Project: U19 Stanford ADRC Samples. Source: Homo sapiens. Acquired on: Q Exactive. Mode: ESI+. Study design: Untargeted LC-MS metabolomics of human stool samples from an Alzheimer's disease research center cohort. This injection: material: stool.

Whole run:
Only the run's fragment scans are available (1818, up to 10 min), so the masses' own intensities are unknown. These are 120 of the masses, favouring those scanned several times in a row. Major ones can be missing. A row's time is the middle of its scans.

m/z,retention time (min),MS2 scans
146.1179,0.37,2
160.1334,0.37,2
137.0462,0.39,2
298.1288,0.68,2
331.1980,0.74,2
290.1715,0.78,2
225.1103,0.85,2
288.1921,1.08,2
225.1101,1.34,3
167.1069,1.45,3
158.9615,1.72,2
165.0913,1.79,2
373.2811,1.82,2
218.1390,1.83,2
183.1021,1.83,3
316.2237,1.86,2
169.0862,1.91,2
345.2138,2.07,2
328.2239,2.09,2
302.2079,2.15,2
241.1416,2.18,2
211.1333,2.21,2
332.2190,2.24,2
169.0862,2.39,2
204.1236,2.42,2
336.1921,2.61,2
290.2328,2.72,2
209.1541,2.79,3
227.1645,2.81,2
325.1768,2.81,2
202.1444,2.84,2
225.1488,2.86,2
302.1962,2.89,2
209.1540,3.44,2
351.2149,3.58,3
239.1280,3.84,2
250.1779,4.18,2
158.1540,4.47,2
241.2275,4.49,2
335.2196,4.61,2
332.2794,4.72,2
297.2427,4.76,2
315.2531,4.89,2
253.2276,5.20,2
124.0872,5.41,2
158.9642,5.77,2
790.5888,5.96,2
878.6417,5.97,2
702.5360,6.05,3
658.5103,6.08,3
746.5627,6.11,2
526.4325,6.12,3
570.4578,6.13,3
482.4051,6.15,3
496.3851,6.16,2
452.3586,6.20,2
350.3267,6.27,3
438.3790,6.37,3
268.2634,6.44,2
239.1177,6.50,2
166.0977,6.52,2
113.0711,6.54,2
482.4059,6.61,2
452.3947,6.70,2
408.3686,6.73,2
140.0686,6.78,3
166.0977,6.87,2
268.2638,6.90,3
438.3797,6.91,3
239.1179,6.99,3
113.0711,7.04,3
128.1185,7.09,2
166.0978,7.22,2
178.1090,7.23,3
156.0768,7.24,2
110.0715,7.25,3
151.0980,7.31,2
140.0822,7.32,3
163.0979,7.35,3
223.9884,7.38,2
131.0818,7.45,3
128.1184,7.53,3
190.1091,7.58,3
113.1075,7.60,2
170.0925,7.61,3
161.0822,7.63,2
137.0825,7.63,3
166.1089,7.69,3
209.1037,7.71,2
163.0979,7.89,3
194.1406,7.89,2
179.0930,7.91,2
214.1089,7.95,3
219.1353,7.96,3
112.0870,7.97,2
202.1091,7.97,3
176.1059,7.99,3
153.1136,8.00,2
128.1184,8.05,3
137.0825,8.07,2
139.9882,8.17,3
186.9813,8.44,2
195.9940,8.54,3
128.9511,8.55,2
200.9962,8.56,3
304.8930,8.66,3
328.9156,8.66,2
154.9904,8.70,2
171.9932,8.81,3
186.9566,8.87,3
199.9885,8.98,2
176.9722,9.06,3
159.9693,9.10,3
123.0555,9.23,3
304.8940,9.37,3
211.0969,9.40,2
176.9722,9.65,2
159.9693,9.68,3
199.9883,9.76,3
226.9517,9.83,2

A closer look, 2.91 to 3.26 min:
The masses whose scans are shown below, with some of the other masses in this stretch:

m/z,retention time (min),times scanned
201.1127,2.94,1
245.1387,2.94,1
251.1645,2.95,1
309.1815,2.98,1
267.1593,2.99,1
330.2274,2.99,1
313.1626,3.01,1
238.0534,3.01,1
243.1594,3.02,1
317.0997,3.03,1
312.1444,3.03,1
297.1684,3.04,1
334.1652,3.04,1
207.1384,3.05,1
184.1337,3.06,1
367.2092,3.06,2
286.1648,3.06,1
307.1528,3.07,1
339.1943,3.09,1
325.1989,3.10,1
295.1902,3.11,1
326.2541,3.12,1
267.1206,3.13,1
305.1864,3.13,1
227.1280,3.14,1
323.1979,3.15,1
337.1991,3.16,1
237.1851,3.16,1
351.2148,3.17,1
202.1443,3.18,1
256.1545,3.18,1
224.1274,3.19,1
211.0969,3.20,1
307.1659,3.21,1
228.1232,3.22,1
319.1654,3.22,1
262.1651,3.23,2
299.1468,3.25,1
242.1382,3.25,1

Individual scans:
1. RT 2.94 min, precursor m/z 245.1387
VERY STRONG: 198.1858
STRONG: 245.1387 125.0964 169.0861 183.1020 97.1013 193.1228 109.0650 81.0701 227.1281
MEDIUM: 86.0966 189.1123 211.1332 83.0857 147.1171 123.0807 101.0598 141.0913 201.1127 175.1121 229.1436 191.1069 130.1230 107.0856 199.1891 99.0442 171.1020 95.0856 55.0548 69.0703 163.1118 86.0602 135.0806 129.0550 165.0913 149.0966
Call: Losses from the precursor: H2O to 227.1281, 3 H2O to 191.1069, C6H10O5 to 83.0857. Low-mass fragments fit 171.1020 C9H15O3+, 141.0913 C8H13O2+, 129.0550 C6H9O3+, 125.0964 C8H13O+, 123.0807 C8H11O+, 109.0650 C7H9O+, 107.0856 C8H11+, 101.0598 C5H9O2+, 99.0442 C5H7O2+, 97.1013 C7H13+, 95.0856 C7H11+, 86.0966 C5H12N+, 86.0602 C4H8NO+, 83.0857 C6H11+, 81.0701 C6H9+, 69.0703 C5H9+, 55.0548 C4H7+. Possible markers: 86.0966 (leucine or isoleucine immonium). Formula: undetermined. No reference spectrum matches.

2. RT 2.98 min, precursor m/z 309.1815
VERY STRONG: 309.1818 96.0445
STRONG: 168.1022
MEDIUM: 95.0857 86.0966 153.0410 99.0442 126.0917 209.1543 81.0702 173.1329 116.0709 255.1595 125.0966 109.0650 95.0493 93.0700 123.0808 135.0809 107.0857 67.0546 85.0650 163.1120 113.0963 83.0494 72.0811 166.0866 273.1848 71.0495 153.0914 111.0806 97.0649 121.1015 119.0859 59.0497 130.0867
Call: Likely formula C16H24N2O4 ([M+H]+, ion C16H25N2O4+). This scan alone may not settle the call. Confidence 0.75.
Peak assignments: 309.1818 precursor; 255.1595 C14H23O4+ loss of C2H2N2; 209.1543 C13H21O2+; 173.1329 C13H17+; 168.1022 C9H14NO2+; 166.0866 C9H12NO2+; 163.1120 C11H15O+; 153.0914 C9H13O2+; 135.0809 C9H11O+; 130.0867 C6H12NO2+; 126.0917 C7H12NO+; 125.0966 C8H13O+; 123.0808 C8H11O+; 121.1015 C9H13+; 119.0859 C9H11+; 116.0709 C5H10NO2+; 113.0963 C7H13O+; 111.0806 C7H11O+; 109.0650 C7H9O+; 107.0857 C8H11+; 99.0442 C5H7O2+; 97.0649 C6H9O+; 96.0445 C5H6NO+; 95.0857 C7H11+; 95.0493 C6H7O+; 93.0700 C7H9+; 86.0966 C5H12N+; 85.0650 C5H9O+; 83.0494 C5H7O+; 81.0702 C6H9+; 72.0811 C4H10N+; 71.0495 C4H7O+; 67.0546 C5H7+; 59.0497 C3H7O+

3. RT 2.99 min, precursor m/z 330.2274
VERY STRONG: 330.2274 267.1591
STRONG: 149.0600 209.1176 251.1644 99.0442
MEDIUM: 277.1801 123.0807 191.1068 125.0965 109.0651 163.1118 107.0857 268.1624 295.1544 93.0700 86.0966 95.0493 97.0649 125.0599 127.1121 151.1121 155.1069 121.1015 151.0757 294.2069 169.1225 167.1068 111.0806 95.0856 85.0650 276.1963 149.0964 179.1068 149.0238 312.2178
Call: Ion formula probably C17H32NO5+. Confidence 0.61.
Peak assignments: 330.2274 precursor; 312.2178 C17H30NO4+ loss of H2O; 294.2069 C17H28NO3+ loss of 2 H2O; 277.1801 C17H25O3+ loss of 2 H2O + NH3; 276.1963 C17H26NO2+ loss of 3 H2O; 267.1591 C15H23O4+; 251.1644 C15H23O3+; 179.1068 C11H15O2+; 169.1225 C10H17O2+; 167.1068 C10H15O2+; 163.1118 C11H15O+; 155.1069 C9H15O2+; 151.1121 C10H15O+; 151.0757 C9H11O2+; 149.0964 C10H13O+; 149.0600 C9H9O2+; 149.0238 C8H5O3+; 127.1121 C8H15O+; 125.0965 C8H13O+; 125.0599 C7H9O2+; 123.0807 C8H11O+; 121.1015 C9H13+; 111.0806 C7H11O+; 109.0651 C7H9O+; 107.0857 C8H11+; 99.0442 C5H7O2+; 97.0649 C6H9O+; 95.0856 C7H11+; 95.0493 C6H7O+; 93.0700 C7H9+; 85.0650 C5H9O+

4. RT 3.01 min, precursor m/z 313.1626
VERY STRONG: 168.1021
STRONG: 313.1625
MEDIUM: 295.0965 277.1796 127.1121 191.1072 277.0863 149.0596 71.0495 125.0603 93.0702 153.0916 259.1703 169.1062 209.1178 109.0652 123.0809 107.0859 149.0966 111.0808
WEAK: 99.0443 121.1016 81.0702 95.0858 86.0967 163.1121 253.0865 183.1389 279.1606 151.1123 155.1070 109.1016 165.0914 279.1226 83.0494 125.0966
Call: Low-mass fragments fit 163.1121 C11H15O+, 155.1070 C9H15O2+, 151.1123 C10H15O+, 149.0966 C10H13O+, 127.1121 C8H15O+, 125.0966 C8H13O+, 123.0809 C8H11O+, 121.1016 C9H13+, 111.0808 C7H11O+, 109.1016 C8H13+, 109.0652 C7H9O+, 107.0859 C8H11+, 99.0443 C5H7O2+, 95.0858 C7H11+, 93.0702 C7H9+, 86.0967 C5H12N+, 83.0494 C5H7O+, 81.0702 C6H9+, 71.0495 C4H7O+. Formula: undetermined. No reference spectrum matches.

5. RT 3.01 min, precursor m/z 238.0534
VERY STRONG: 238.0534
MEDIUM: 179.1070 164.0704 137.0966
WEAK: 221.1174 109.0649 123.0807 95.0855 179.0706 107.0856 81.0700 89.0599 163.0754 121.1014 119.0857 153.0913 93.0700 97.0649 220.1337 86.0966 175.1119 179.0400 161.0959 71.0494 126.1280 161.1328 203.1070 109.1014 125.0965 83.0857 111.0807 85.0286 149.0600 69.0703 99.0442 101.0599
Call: Low-mass fragments fit 123.0807 C8H11O+, 119.0857 C9H11+, 111.0807 C7H11O+, 109.0649 C7H9O+, 107.0856 C8H11+, 99.0442 C5H7O2+, 97.0649 C6H9O+, 95.0855 C7H11+, 93.0700 C7H9+, 85.0286 C4H5O2+, 81.0700 C6H9+, 71.0494 C4H7O+, 69.0703 C5H9+. Formula: undetermined. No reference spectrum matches.

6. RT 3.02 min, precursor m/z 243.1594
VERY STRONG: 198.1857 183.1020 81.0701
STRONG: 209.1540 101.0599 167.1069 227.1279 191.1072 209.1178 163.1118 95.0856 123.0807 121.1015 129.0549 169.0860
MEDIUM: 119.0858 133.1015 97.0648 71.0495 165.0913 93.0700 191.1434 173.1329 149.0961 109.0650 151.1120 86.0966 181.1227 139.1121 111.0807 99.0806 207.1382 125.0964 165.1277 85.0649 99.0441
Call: Losses from the precursor: 2 H2O to 207.1382. Low-mass fragments fit 165.1277 C11H17O+, 151.1120 C10H15O+, 139.1121 C9H15O+, 129.0549 C6H9O3+, 125.0964 C8H13O+, 123.0807 C8H11O+, 121.1015 C9H13+, 111.0807 C7H11O+, 109.0650 C7H9O+, 101.0599 C5H9O2+, 99.0806 C6H11O+, 99.0441 C5H7O2+, 97.0648 C6H9O+, 95.0856 C7H11+, 93.0700 C7H9+, 86.0966 C5H12N+, 85.0649 C5H9O+, 81.0701 C6H9+, 71.0495 C4H7O+. Possible markers: 86.0966 (leucine or isoleucine immonium). Formula: undetermined. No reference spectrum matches.

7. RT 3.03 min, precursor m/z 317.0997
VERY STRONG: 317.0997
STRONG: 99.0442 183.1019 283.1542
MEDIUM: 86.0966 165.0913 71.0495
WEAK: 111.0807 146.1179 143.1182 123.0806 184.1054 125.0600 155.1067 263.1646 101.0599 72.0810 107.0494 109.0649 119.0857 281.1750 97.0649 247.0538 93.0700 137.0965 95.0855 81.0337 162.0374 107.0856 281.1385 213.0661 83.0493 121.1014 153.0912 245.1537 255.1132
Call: Low-mass fragments fit 155.1067 C9H15O2+, 146.1179 C7H16NO2+, 143.1182 C7H15N2O+, 137.0965 C9H13O+, 125.0600 C7H9O2+, 123.0806 C8H11O+, 119.0857 C9H11+, 111.0807 C7H11O+, 109.0649 C7H9O+, 107.0494 C7H7O+, 101.0599 C5H9O2+, 99.0442 C5H7O2+, 97.0649 C6H9O+, 95.0855 C7H11+, 93.0700 C7H9+, 86.0966 C5H12N+, 81.0337 C5H5O+, 72.0810 C4H10N+, 71.0495 C4H7O+. Possible markers: 86.0966 (leucine or isoleucine immonium). Formula: undetermined. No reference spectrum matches.

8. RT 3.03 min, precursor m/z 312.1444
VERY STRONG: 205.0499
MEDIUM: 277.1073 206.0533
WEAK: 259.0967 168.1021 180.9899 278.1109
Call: Likely formula C15H18O6 ([M+NH4]+, ion C15H22NO6+). Much of the strong signal is not assigned to this ion.

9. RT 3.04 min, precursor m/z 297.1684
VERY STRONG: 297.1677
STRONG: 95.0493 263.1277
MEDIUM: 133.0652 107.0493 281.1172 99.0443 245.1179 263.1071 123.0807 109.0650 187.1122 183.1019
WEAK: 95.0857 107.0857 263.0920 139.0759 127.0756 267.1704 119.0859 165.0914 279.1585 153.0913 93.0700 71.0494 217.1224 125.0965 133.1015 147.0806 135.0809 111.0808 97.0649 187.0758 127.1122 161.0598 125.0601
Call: Losses from the precursor: H2O to 279.1585. Low-mass fragments fit 139.0759 C8H11O2+, 135.0809 C9H11O+, 133.1015 C10H13+, 127.1122 C8H15O+, 127.0756 C7H11O2+, 125.0965 C8H13O+, 125.0601 C7H9O2+, 123.0807 C8H11O+, 119.0859 C9H11+, 111.0808 C7H11O+, 109.0650 C7H9O+, 107.0857 C8H11+, 107.0493 C7H7O+, 99.0443 C5H7O2+, 97.0649 C6H9O+, 95.0857 C7H11+, 95.0493 C6H7O+, 93.0700 C7H9+, 71.0494 C4H7O+. Formula: undetermined. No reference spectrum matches.

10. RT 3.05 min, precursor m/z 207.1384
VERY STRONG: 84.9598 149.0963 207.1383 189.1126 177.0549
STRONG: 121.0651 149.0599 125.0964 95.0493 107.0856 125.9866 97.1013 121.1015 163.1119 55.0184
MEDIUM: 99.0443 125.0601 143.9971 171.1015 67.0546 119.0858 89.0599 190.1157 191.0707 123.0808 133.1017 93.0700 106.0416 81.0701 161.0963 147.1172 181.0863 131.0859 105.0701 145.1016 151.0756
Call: Likely formula C13H18O2 ([M+H]+, ion C13H19O2+). Confidence 0.73.
Peak assignments: 207.1383 precursor; 163.1119 C11H15O+ loss of C2H4O; 161.0963 C11H13O+ loss of C2H6O; 151.0756 C9H11O2+ loss of C4H8; 149.0963 C10H13O+ loss of C3H6O; 149.0599 C9H9O2+ loss of C4H10; 147.1172 C11H15+ loss of C2H4O2; 145.1016 C11H13+ loss of C2H6O2; 133.1017 C10H13+ loss of C3H6O2; 131.0859 C10H11+ loss of C3H8O2; 125.0964 C8H13O+ loss of C5H6O; 125.0601 C7H9O2+ loss of C6H10; 123.0808 C8H11O+ loss of C5H8O; 121.1015 C9H13+ loss of C4H6O2; 121.0651 C8H9O+ loss of C5H10O; 119.0858 C9H11+ loss of C4H8O2; 107.0856 C8H11+; 106.0416 C7H6O+•; 105.0701 C8H9+; 99.0443 C5H7O2+; 97.1013 C7H13+; 95.0493 C6H7O+; 93.0700 C7H9+; 81.0701 C6H9+; 67.0546 C5H7+; 55.0184 C3H3O+
Ranked candidates for C13H18O2 [M+H]+: CC1=CCC2(O1)C(C)=CC(=O)CC2(C)C, p=12%; 3,5,5-trimethyl-4-[(E)-3-oxobut-1-enyl]cyclohex-2-en-1-one, CC(=O)C=CC1C(C)=CC(=O)CC1(C)C, p=6%; 4-Oxo-b-ionone, CC(=O)C=CC1=C(C)C(=O)CCC1(C)C, p=4%; 6-Methyl-6-(5-methyl-2-furanyl)-3-hepten-2-one, CC(=O)C=CCC(C)(C)c1ccc(C)o1, p=4%; not listed, p=74%

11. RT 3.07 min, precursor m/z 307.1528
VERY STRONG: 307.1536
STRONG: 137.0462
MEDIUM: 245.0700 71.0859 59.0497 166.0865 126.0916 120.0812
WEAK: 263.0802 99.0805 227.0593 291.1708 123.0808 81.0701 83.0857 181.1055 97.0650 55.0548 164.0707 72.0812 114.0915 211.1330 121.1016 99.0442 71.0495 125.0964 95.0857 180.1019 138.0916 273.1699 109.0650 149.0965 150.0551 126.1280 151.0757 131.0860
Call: Low-mass fragments fit 149.0965 C10H13O+, 138.0916 C8H12NO+, 137.0462 C5H5N4O+, 131.0860 C10H11+, 126.1280 C8H16N+, 126.0916 C7H12NO+, 125.0964 C8H13O+, 123.0808 C8H11O+, 121.1016 C9H13+, 120.0812 C8H10N+, 114.0915 C6H12NO+, 109.0650 C7H9O+, 99.0805 C6H11O+, 99.0442 C5H7O2+, 97.0650 C6H9O+, 95.0857 C7H11+, 83.0857 C6H11+, 81.0701 C6H9+, 72.0812 C4H10N+, 71.0859 C5H11+, 71.0495 C4H7O+, 59.0497 C3H7O+, 55.0548 C4H7+. Possible markers: 120.0812 (phenylalanine immonium). Formula: undetermined. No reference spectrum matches.

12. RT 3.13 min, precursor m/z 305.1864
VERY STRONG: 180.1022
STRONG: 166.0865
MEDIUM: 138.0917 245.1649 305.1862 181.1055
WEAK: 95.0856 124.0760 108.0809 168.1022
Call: Composition C17H25N2O3+; not identified further. Confidence 0.98.
Peak assignments: 305.1862 precursor; 245.1649 C15H21N2O+ loss of C2H4O2; 180.1022 C10H14NO2+; 168.1022 C9H14NO2+; 166.0865 C9H12NO2+; 138.0917 C8H12NO+; 124.0760 C7H10NO+; 108.0809 C7H10N+; 95.0856 C7H11+

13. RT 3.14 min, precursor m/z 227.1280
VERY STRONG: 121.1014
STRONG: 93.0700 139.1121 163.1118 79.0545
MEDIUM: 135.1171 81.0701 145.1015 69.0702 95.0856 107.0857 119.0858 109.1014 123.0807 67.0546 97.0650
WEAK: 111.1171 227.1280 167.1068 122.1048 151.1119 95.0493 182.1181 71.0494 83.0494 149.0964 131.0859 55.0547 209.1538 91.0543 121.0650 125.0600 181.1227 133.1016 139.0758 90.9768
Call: Composition C12H19O4+; not identified further. Confidence 1.00.
Peak assignments: 227.1280 precursor; 181.1227 C11H17O2+ loss of CH2O2; 167.1068 C10H15O2+ loss of C2H4O2; 163.1118 C11H15O+ loss of CH2O2 + H2O; 151.1119 C10H15O+ loss of C2H4O3; 149.0964 C10H13O+ loss of C2H6O3; 145.1015 C11H13+; 139.1121 C9H15O+ loss of C3H4O3; 139.0758 C8H11O2+ loss of C4H8O2; 135.1171 C10H15+ loss of C2H4O4; 133.1016 C10H13+ loss of C2H6O4; 131.0859 C10H11+; 125.0600 C7H9O2+; 123.0807 C8H11O+; 121.1014 C9H13+; 121.0650 C8H9O+; 119.0858 C9H11+; 111.1171 C8H15+; 109.1014 C8H13+; 107.0857 C8H11+; 97.0650 C6H9O+; 95.0856 C7H11+; 95.0493 C6H7O+; 93.0700 C7H9+; 91.0543 C7H7+; 83.0494 C5H7O+; 81.0701 C6H9+; 79.0545 C6H7+; 71.0494 C4H7O+; 69.0702 C5H9+; 67.0546 C5H7+; 55.0547 C4H7+

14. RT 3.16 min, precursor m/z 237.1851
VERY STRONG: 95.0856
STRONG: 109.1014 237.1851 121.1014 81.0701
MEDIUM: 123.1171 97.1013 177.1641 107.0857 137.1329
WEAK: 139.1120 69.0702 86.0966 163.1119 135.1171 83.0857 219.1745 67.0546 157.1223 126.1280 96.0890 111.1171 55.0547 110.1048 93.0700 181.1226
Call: Likely formula C15H24O2 ([M+H]+, ion C15H25O2+). Confidence 0.87.
Peak assignments: 237.1851 precursor; 219.1745 C15H23O+ loss of H2O; 181.1226 C11H17O2+ loss of C4H8; 177.1641 C13H21+ loss of C2H4O2; 163.1119 C11H15O+ loss of C4H10O; 157.1223 C9H17O2+ loss of C6H8; 139.1120 C9H15O+ loss of C6H10O; 137.1329 C10H17+; 135.1171 C10H15+; 123.1171 C9H15+; 121.1014 C9H13+; 111.1171 C8H15+; 109.1014 C8H13+; 107.0857 C8H11+; 97.1013 C7H13+; 95.0856 C7H11+; 93.0700 C7H9+; 83.0857 C6H11+; 81.0701 C6H9+; 69.0702 C5H9+; 67.0546 C5H7+; 55.0547 C4H7+

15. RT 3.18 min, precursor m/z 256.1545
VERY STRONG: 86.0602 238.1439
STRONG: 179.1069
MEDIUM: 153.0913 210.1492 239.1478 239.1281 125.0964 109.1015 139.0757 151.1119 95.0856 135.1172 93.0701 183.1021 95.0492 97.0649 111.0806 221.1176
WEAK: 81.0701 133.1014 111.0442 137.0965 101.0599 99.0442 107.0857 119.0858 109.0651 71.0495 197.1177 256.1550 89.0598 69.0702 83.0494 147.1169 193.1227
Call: Composition C13H22NO4+; not identified further. Confidence 0.99.
Peak assignments: 256.1550 precursor; 239.1281 C13H19O4+ loss of NH3; 238.1439 C13H20NO3+ loss of H2O; 221.1176 C13H17O3+ loss of H2O + NH3; 210.1492 C12H20NO2+ loss of CH2O2; 197.1177 C11H17O3+ loss of C2H5NO; 193.1227 C12H17O2+ loss of CH5NO2; 183.1021 C10H15O3+ loss of C3H7NO; 179.1069 C11H15O2+ loss of C2H7NO2; 153.0913 C9H13O2+; 151.1119 C10H15O+; 147.1169 C11H15+; 139.0757 C8H11O2+; 137.0965 C9H13O+; 135.1172 C10H15+; 133.1014 C10H13+; 125.0964 C8H13O+; 119.0858 C9H11+; 111.0806 C7H11O+; 111.0442 C6H7O2+; 109.1015 C8H13+; 109.0651 C7H9O+; 107.0857 C8H11+; 101.0599 C5H9O2+; 99.0442 C5H7O2+; 97.0649 C6H9O+; 95.0856 C7H11+; 95.0492 C6H7O+; 93.0701 C7H9+; 89.0598 C4H9O2+; 83.0494 C5H7O+; 81.0701 C6H9+; 71.0495 C4H7O+; 69.0702 C5H9+

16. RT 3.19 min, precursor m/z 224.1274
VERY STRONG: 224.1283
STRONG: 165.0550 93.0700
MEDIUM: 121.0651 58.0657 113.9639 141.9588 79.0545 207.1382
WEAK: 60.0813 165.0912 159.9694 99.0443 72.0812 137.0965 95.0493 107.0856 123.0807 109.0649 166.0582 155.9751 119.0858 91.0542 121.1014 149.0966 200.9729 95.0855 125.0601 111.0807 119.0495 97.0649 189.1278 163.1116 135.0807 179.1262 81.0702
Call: Composition C12H18NO3+; not identified further. Confidence 0.98.
Peak assignments: 224.1283 precursor; 165.0912 C10H13O2+ loss of C2H5NO; 165.0550 C9H9O3+ loss of C3H9N; 163.1116 C11H15O+ loss of CH3NO2; 149.0966 C10H13O+ loss of C2H5NO2; 137.0965 C9H13O+ loss of C3H5NO2; 135.0807 C9H11O+ loss of C3H7NO2; 125.0601 C7H9O2+ loss of C5H9NO; 123.0807 C8H11O+; 121.1014 C9H13+; 121.0651 C8H9O+; 119.0858 C9H11+; 119.0495 C8H7O+; 111.0807 C7H11O+; 109.0649 C7H9O+; 107.0856 C8H11+; 99.0443 C5H7O2+; 97.0649 C6H9O+; 95.0855 C7H11+; 95.0493 C6H7O+; 93.0700 C7H9+; 91.0542 C7H7+; 81.0702 C6H9+; 79.0545 C6H7+; 72.0812 C4H10N+; 60.0813 C3H10N+; 58.0657 C3H8N+

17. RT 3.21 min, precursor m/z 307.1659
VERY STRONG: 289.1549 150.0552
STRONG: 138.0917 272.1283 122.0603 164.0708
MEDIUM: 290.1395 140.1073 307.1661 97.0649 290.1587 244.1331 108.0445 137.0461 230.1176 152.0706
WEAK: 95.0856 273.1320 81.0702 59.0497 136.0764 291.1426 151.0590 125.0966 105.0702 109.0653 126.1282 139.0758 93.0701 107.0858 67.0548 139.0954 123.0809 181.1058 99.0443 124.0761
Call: Composition C16H23N2O4+; not identified further. Confidence 0.98.
Peak assignments: 307.1661 precursor; 290.1395 C16H20NO4+ loss of NH3; 289.1549 C16H21N2O3+ loss of H2O; 272.1283 C16H18NO3+ loss of H2O + NH3; 244.1331 C15H18NO2+ loss of CH5NO2; 230.1176 C14H16NO2+ loss of C2H7NO2; 164.0708 C9H10NO2+; 152.0706 C8H10NO2+; 150.0552 C8H8NO2+; 140.1073 C8H14NO+; 139.0758 C8H11O2+; 138.0917 C8H12NO+; 136.0764 C8H10NO+; 126.1282 C8H16N+; 125.0966 C8H13O+; 124.0761 C7H10NO+; 123.0809 C8H11O+; 122.0603 C7H8NO+; 109.0653 C7H9O+; 108.0445 C6H6NO+; 107.0858 C8H11+; 105.0702 C8H9+; 99.0443 C5H7O2+; 97.0649 C6H9O+; 95.0856 C7H11+; 93.0701 C7H9+; 81.0702 C6H9+; 67.0548 C5H7+; 59.0497 C3H7O+

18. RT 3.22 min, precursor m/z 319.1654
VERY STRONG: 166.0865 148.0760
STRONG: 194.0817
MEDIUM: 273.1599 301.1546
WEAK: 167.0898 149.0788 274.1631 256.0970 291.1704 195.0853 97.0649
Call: Likely formula C17H22N2O4 ([M+H]+, ion C17H23N2O4+). Confidence 0.95.
Peak assignments: 301.1546 C17H21N2O3+ loss of H2O; 291.1704 C16H23N2O3+ loss of CO; 273.1599 C16H21N2O2+ loss of CH2O2; 256.0970 C15H14NO3+; 194.0817 C10H12NO3+; 166.0865 C9H12NO2+; 148.0760 C9H10NO+; 97.0649 C6H9O+

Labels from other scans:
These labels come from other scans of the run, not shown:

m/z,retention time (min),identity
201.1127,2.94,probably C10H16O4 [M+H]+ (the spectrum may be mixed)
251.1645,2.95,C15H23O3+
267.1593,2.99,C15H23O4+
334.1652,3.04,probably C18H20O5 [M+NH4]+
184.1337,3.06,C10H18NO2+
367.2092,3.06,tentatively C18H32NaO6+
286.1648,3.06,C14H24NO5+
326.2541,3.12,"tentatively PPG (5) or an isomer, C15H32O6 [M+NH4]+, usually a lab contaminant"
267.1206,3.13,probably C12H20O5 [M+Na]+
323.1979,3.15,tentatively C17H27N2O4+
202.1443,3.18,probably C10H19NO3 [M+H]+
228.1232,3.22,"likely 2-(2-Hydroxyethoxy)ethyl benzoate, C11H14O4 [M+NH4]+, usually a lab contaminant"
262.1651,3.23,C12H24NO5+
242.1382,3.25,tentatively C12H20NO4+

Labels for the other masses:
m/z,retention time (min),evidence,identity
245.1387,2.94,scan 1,not assigned
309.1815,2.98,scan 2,probably C16H24N2O4 [M+H]+
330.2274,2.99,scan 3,tentatively C17H32NO5+
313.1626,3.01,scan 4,not assigned
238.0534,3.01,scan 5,not assigned
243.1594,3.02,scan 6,not assigned
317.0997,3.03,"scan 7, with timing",probably [M+Na]+ of the molecule that gives 312.1444 (C15H18O6)
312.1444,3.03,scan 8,probably C15H18O6 [M+NH4]+ (the spectrum may be mixed)
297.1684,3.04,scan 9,not assigned
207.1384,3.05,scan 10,probably C13H18O2 [M+H]+
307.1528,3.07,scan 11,not assigned
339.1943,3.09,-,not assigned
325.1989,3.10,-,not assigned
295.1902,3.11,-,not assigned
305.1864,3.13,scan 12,C17H25N2O3+
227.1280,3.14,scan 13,C12H19O4+
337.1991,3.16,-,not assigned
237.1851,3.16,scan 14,probably C15H24O2 [M+H]+
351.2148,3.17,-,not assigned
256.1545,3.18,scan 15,C13H22NO4+
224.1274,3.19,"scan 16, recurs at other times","C12H18NO3+ (perhaps background, or a peak's tail)"
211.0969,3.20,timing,"probably [M+H]+ of the molecule that gives 228.1232 (likely 2-(2-Hydroxyethoxy)ethyl benzoate), usually a lab contaminant"
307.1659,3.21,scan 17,C16H23N2O4+
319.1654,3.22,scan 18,probably C17H22N2O4 [M+H]+
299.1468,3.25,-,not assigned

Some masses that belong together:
- At 3.03 min, 2 masses probably come from one molecule, C15H18O6: 312.1444 [M+NH4]+ and 317.0997 [M+Na]+.
- At 3.22 min, 2 masses probably come from one molecule, likely 2-(2-Hydroxyethoxy)ethyl benzoate (C11H14O4), usually a lab contaminant: 228.1232 [M+NH4]+ and 211.0969 [M+H]+.